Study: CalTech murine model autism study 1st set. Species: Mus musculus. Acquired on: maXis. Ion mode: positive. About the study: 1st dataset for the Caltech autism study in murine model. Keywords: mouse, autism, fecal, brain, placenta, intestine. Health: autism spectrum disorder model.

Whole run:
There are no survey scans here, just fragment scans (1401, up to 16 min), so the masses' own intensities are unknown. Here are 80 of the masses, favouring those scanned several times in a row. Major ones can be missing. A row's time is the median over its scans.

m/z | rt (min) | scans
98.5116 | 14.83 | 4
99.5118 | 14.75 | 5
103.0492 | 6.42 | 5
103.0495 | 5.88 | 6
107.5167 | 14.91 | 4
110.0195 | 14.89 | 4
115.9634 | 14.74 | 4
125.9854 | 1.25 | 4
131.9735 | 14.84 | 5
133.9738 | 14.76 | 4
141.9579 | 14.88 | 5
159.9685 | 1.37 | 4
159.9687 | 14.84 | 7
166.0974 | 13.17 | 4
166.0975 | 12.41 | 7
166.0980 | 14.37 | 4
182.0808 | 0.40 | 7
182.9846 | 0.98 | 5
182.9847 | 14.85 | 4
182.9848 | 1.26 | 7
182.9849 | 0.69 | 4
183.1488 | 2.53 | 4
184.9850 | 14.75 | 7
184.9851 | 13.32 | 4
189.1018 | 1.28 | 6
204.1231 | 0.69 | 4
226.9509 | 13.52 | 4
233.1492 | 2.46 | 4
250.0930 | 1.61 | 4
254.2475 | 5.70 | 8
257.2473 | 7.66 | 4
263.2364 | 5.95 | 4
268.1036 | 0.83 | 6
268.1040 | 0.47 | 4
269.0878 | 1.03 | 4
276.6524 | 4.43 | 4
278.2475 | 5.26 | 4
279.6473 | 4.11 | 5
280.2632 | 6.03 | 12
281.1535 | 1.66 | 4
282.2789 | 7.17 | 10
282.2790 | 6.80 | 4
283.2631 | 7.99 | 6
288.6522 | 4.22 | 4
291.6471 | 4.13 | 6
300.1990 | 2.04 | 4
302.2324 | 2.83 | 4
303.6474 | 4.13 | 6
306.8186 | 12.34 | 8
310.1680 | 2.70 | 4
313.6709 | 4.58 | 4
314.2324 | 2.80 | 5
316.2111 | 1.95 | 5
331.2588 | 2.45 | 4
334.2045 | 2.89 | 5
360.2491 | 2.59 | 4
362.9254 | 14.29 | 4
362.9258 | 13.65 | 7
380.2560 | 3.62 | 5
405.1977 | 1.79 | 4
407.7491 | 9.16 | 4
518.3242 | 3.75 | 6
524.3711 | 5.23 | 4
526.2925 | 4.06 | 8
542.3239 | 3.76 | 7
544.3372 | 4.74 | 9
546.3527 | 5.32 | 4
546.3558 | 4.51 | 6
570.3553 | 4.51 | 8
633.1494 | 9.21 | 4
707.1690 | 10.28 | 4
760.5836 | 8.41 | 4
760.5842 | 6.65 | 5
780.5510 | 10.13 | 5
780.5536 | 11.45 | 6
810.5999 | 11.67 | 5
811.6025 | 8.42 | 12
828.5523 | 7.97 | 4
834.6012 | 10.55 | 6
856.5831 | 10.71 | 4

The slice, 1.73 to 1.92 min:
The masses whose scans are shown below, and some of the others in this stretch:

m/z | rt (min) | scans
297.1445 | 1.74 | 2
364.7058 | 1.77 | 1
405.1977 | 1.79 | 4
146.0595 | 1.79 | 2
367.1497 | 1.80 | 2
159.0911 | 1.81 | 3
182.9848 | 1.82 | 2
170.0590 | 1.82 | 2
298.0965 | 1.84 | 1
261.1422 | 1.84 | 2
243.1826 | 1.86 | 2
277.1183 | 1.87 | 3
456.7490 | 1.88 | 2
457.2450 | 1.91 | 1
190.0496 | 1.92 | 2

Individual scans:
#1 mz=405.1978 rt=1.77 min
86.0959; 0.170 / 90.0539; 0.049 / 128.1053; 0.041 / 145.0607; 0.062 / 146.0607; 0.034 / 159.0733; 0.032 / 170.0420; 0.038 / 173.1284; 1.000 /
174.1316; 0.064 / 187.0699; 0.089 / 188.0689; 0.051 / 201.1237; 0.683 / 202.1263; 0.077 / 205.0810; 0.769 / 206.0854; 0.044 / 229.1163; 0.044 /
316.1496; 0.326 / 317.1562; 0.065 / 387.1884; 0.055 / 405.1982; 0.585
Ion C16H29N4O8+, likely [M+H]+ of C16H28N4O8; structure open. (p = 0.96). Class: Polypeptides.
Structure candidates for C16H28N4O8 [M+H]+, most likely first: 17% CC(C)CC(NC(=O)C(N)CO)C(=O)NC(CC(=O)O)C(=O)NC(C)C(=O)O (in silico) | 83% none of these
Assigned peaks: 86.0959 = C5H12N+ | 90.0539 = C3H8NO2+ | 145.0607 = C5H9N2O3+ | 173.1284 = C8H17N2O2+ | 187.0699 = C7H11N2O4+ | 188.0689 = C11H10NO2+ | 201.1237 = C9H17N2O3+ | 205.0810 = C7H13N2O5+ | 229.1163 = C10H17N2O4+ | 316.1496 = C13H22N3O6+ (loss of C3H7NO2) | 387.1884 = C16H27N4O7+ (loss of H2O) | 405.1982 = C16H29N4O8+ (precursor)

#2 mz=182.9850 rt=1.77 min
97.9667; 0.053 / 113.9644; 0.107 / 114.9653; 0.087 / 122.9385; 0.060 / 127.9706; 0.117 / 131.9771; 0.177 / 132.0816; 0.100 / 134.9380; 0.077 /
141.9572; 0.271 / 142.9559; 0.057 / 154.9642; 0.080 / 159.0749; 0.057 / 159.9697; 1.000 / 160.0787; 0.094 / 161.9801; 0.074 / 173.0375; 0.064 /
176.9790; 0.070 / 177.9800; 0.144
Reads as inorganic or metal-containing ion. (p = 0.80)

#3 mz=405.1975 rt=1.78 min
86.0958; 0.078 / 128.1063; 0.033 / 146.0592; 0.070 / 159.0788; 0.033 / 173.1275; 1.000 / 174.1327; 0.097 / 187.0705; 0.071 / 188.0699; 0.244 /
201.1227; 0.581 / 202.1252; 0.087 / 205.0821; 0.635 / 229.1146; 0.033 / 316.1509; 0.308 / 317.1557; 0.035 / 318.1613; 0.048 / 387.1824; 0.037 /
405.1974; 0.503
Ion C16H29N4O8+, likely [M+H]+ of C16H28N4O8; structure open. (p = 0.95). Class: Polypeptides.
Structure candidates for C16H28N4O8 [M+H]+, most likely first: 17% CC(C)CC(NC(=O)C(N)CO)C(=O)NC(CC(=O)O)C(=O)NC(C)C(=O)O (in silico) | 83% none of these
Assigned peaks: 86.0958 = C5H12N+ | 146.0592 = C9H8NO+ | 173.1275 = C8H17N2O2+ | 187.0705 = C7H11N2O4+ | 188.0699 = C11H10NO2+ | 201.1227 = C9H17N2O3+ | 205.0821 = C7H13N2O5+ | 405.1974 = C16H29N4O8+ (precursor)

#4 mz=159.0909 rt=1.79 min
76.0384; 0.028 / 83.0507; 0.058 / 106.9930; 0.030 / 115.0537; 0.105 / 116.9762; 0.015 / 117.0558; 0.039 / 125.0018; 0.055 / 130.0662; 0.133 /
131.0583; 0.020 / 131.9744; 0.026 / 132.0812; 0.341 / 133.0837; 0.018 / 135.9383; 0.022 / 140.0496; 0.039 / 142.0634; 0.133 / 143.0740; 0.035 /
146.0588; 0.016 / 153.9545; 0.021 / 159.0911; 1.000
Ion C10H11N2+, likely [M+H]+ of C10H10N2; structure open. This scan alone may not settle the call. (p = 0.88).
Structure candidates for C10H10N2 [M+H]+, most likely first: 26% 1,5-Naphthalenediamine, Nc1cccc2c(N)cccc12 | 10% 2-methylidene-1H-quinolin-5-amine, C=C1C=Cc2c(N)cccc2N1 | 4% naphthalene-2,7-diamine, Nc1ccc2ccc(N)cc2c1 | 60% none of these
Assigned peaks: 115.0537 = C9H7+ (loss of CH4N2) | 117.0558 = C8H7N+• | 132.0812 = C9H10N+ (loss of HCN) | 142.0634 = C10H8N+ (loss of NH3) | 159.0911 = C10H11N2+ (precursor)

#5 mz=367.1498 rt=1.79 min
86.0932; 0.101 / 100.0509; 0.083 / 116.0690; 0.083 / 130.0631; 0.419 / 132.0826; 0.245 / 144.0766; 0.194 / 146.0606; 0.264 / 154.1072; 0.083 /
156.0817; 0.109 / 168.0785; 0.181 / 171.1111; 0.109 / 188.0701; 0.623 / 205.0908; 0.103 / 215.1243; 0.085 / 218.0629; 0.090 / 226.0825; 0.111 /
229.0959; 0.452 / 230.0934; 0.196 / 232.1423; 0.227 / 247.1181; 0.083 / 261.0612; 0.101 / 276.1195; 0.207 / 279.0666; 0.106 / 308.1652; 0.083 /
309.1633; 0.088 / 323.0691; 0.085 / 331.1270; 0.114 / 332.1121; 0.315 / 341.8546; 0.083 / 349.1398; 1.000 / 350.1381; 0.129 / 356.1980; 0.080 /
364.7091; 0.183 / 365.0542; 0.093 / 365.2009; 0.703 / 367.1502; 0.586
Best ion formula, uncertain: C17H23N2O7+. (p = 0.57).
Structure candidates for C17H22N2O7 [M+H]+, most likely first: 15% O=C(O)C(Cc1c[nH]c2ccccc12)NCC(=O)C(O)C(O)C(O)CO | 12% N-(1-Deoxy-1-fructosyl)tryptophan, O=C(O)C(Cc1c[nH]c2ccccc12)NCC1(O)OC(CO)C(O)C1O | 4% O=C(O)C(Cc1c[nH]c2ccccc12)NCC1(O)OCC(O)C(O)C1O | 4% O=C(O)C(Cc1c[nH]c2ccccc12)NC1(CO)OC(CO)C(O)C1O | 3% NC(Cc1c[nH]c2ccccc12)C(=O)C(=O)C(O)C(O)C(O)C(O)CO | 62% none of these
Assigned peaks: 116.0690 = C5H10NO2+ | 168.0785 = C9H12O3+• | 171.1111 = C8H15N2O2+ | 188.0701 = C11H10NO2+ | 226.0825 = C11H14O5+• | 229.0959 = C13H13N2O2+ | 230.0934 = C14H14O3+• | 247.1181 = C11H19O6+ | 261.0612 = C13H11NO5+• | 331.1270 = C17H19N2O5+ (loss of 2 H2O) | 332.1121 = C17H18NO6+ (loss of H2O + NH3) | 349.1398 = C17H21N2O6+ (loss of H2O) | 367.1502 = C17H23N2O7+ (precursor)

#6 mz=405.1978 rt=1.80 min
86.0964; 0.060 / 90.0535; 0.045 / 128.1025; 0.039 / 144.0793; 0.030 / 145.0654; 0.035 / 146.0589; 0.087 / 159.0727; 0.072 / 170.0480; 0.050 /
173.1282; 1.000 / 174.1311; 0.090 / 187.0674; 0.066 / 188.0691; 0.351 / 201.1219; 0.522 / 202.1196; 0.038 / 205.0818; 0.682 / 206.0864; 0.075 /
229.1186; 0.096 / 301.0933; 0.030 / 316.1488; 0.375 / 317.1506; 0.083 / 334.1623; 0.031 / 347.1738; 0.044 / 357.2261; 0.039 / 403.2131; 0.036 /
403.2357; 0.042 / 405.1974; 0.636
Ion C16H29N4O8+, likely [M+H]+ of C16H28N4O8; structure open. (p = 0.90). Class: Polypeptides.
Structure candidates for C16H28N4O8 [M+H]+, most likely first: 17% CC(C)CC(NC(=O)C(N)CO)C(=O)NC(CC(=O)O)C(=O)NC(C)C(=O)O (in silico) | 83% none of these
Assigned peaks: 86.0964 = C5H12N+ | 146.0589 = C9H8NO+ | 173.1282 = C8H17N2O2+ | 188.0691 = C11H10NO2+ | 201.1219 = C9H17N2O3+ | 205.0818 = C7H13N2O5+ | 229.1186 = C10H17N2O4+ | 316.1488 = C13H22N3O6+ (loss of C3H7NO2) | 405.1974 = C16H29N4O8+ (precursor)

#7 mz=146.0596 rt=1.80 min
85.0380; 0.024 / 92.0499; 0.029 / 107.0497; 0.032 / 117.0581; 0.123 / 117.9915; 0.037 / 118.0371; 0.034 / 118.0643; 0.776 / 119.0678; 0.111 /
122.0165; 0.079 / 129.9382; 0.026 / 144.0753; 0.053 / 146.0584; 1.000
The ion is C9H8NO+. This scan alone may not settle the call. (p = 0.96).
Assigned peaks: 107.0497 = C7H7O+ (loss of C2HN) | 118.0643 = C8H8N+ (loss of CO) | 146.0584 = C9H8NO+ (precursor)

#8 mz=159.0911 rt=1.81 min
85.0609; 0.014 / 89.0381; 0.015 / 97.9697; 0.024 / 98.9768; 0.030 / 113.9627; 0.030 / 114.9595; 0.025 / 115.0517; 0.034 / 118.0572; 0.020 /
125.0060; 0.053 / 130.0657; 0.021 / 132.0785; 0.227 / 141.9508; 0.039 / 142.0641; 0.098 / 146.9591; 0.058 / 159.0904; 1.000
Ion C10H11N2+, likely [M+H]+ of C10H10N2; structure open.

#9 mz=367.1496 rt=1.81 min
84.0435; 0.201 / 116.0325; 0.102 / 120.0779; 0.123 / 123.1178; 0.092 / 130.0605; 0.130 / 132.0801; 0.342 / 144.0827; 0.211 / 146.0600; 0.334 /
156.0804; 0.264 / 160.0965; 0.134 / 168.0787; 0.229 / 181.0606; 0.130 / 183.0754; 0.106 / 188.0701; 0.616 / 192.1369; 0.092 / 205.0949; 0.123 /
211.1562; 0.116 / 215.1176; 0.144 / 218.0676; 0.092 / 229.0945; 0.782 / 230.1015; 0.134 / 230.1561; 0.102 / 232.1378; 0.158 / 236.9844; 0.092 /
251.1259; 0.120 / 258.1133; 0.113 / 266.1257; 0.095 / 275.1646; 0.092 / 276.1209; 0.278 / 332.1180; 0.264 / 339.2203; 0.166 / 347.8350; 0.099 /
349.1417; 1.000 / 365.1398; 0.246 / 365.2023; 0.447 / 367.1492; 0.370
Ion C17H23N2O7+, likely [M+H]+ of C17H22N2O7; structure open. This scan alone may not settle the call. (p = 0.74).
Structure candidates for C17H22N2O7 [M+H]+, most likely first: 28% 1-beta-D-Glucopyranosyl-L-tryptophan, NC(Cc1cn(C2OC(CO)C(O)C(O)C2O)c2ccccc12)C(=O)O | 3% N-(1-Deoxy-1-fructosyl)tryptophan, O=C(O)C(Cc1c[nH]c2ccccc12)NCC1(O)OC(CO)C(O)C1O | 69% none of these
Assigned peaks: 84.0435 = C4H6NO+ | 132.0801 = C9H10N+ | 146.0600 = C9H8NO+ | 156.0804 = C11H10N+ | 160.0965 = C7H14NO3+ | 168.0787 = C12H10N+ | 181.0606 = C8H9N2O3+ | 183.0754 = C8H11N2O3+ | 188.0701 = C11H10NO2+ | 192.1369 = C12H18NO+ | 205.0949 = C11H13N2O2+ | 215.1176 = C13H15N2O+ | 229.0945 = C13H13N2O2+ | 230.1015 = C10H16NO5+ | 251.1259 = C14H19O4+ | 276.1209 = C15H18NO4+ (loss of C2H5NO3) | 367.1492 = C17H23N2O7+ (precursor)

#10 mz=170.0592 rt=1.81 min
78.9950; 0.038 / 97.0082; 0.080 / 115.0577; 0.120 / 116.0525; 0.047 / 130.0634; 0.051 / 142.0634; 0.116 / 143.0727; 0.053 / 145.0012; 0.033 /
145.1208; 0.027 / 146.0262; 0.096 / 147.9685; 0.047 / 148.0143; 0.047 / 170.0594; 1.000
Best ion formula, uncertain: C11H8NO+. Another ion of the same compound would help confirm this.

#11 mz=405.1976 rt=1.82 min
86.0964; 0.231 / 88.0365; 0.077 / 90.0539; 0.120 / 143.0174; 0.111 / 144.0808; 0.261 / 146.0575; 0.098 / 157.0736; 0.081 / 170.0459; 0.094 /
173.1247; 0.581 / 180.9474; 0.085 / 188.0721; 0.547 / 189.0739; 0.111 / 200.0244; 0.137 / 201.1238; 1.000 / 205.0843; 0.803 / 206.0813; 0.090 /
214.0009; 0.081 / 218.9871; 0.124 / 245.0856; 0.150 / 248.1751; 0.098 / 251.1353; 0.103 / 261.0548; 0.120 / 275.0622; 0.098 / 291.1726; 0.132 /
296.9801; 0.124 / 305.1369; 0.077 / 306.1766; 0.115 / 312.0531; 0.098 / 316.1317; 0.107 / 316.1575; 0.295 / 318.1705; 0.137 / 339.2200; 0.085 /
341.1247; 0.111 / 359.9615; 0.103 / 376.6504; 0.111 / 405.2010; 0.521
Small ions: 144.0808 C10H10N+, 90.0539 C3H8NO2+, 86.0964 C5H12N+. No confident formula. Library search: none.

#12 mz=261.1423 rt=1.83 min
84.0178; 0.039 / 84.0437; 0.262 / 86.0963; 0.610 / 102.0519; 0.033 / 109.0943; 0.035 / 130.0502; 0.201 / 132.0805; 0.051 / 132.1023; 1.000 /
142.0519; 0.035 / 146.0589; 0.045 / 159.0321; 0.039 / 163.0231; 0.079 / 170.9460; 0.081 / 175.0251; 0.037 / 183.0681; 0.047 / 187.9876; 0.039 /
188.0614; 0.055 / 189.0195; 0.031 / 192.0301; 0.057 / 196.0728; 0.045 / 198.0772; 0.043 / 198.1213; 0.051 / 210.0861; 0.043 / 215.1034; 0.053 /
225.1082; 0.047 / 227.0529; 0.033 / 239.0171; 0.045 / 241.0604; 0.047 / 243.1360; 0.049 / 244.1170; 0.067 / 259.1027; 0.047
C11H20N2O5, [M+H]+: gamma-Glutamylleucine or an isomer (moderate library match). CC(C)CC(NC(=O)CCC(N)C(=O)O)C(=O)O. Belongs to Carboxylic acids and derivatives.
Assigned peaks: 84.0437 = C4H6NO+ | 86.0963 = C5H12N+ | 130.0502 = C5H8NO3+ | 132.1023 = C6H14NO2+ | 244.1170 = C11H18NO5+ (loss of NH3)

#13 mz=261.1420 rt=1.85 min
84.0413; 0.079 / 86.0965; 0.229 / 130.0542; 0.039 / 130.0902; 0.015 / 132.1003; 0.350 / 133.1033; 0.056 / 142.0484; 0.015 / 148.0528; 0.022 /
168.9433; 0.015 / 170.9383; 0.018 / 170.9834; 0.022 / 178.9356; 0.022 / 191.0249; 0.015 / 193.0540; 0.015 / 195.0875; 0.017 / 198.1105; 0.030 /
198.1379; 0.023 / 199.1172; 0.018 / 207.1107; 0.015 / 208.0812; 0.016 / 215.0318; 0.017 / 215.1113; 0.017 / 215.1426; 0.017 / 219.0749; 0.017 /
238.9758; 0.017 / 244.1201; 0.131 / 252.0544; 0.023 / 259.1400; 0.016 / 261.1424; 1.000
Ion C11H21N2O5+, likely [M+H]+ of C11H20N2O5; structure open. (p = 0.80). Class: Carboxylic acids and derivatives. This scan alone may not settle the call.
Structure candidates for C11H20N2O5 [M+H]+, most likely first: 25% gamma-Glu-Ile, CCC(C)C(NC(=O)CCC(N)C(=O)O)C(=O)O | 23% gamma-Glutamylleucine, CC(C)CC(NC(=O)CCC(N)C(=O)O)C(=O)O | 6% 2-[[(4S)-4-amino-4-carboxybutanoyl]amino]hexanoic acid, CCCCC(NC(=O)CCC(N)C(=O)O)C(=O)O | 46% none of these
Assigned peaks: 86.0965 = C5H12N+ | 132.1003 = C6H14NO2+ | 142.0484 = C6H8NO3+ | 198.1105 = C10H16NO3+ (loss of CH5NO2) | 207.1107 = C11H15N2O2+ (loss of 3 H2O) | 261.1424 = C11H21N2O5+ (precursor)

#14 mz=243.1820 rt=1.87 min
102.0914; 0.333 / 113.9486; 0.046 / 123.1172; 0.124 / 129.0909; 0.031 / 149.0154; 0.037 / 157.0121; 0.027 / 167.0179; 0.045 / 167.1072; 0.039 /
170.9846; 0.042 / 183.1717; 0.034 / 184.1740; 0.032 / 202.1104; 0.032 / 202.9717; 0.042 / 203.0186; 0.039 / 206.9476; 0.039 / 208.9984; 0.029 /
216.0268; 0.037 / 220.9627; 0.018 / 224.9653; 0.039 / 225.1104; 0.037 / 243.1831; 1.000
Small ions: 123.1172 C9H15+, 102.0914 C5H12NO+. No confident formula. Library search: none.

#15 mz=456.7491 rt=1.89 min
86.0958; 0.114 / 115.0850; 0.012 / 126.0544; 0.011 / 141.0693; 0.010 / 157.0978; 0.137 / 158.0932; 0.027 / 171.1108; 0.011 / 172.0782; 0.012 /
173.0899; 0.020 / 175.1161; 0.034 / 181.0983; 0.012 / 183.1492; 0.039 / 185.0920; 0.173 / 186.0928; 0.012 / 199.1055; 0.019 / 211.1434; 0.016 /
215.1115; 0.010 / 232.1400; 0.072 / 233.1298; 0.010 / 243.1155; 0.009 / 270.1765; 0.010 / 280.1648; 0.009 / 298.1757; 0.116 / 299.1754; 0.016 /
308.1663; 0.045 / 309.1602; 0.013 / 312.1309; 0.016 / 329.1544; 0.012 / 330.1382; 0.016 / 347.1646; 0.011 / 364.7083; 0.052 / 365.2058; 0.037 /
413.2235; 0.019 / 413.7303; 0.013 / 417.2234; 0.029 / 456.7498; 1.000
Small ions: 141.0693 C11H9+, 115.0850 C5H11N2O+, 86.0958 C5H12N+. No confident formula. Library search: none.

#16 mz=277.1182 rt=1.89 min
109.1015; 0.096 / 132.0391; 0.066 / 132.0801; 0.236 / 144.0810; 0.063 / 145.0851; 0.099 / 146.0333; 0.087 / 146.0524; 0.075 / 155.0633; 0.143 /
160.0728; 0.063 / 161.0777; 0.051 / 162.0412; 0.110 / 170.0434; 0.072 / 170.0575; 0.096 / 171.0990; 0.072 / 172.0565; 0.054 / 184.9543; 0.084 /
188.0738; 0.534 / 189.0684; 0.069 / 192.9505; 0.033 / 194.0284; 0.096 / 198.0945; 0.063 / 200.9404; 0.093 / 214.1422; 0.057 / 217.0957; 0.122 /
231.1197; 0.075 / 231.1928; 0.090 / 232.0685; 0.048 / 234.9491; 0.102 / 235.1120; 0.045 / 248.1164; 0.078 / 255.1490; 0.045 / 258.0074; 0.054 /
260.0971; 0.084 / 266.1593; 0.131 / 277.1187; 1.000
Ion C14H17N2O4+, likely [M+H]+ of C14H16N2O4; structure open.

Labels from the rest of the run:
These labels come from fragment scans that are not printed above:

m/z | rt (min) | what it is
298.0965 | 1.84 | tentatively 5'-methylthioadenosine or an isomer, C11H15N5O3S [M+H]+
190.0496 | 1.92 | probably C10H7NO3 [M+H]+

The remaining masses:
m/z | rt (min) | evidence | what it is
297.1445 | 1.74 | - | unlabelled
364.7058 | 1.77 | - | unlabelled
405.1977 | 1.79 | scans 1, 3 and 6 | probably C16H28N4O8 [M+H]+
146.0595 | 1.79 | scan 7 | probably C9H8NO+
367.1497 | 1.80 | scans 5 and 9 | probably C17H22N2O7 [M+H]+
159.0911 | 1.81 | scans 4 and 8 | probably C10H10N2 [M+H]+
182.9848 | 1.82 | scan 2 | probably an inorganic or metal-containing ion
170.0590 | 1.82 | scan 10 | tentatively C11H8NO+
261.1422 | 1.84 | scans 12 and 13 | tentatively gamma-Glutamylleucine or an isomer, C11H20N2O5 [M+H]+
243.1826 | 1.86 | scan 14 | unlabelled
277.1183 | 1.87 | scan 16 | probably C14H16N2O4 [M+H]+
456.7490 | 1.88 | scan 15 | unlabelled
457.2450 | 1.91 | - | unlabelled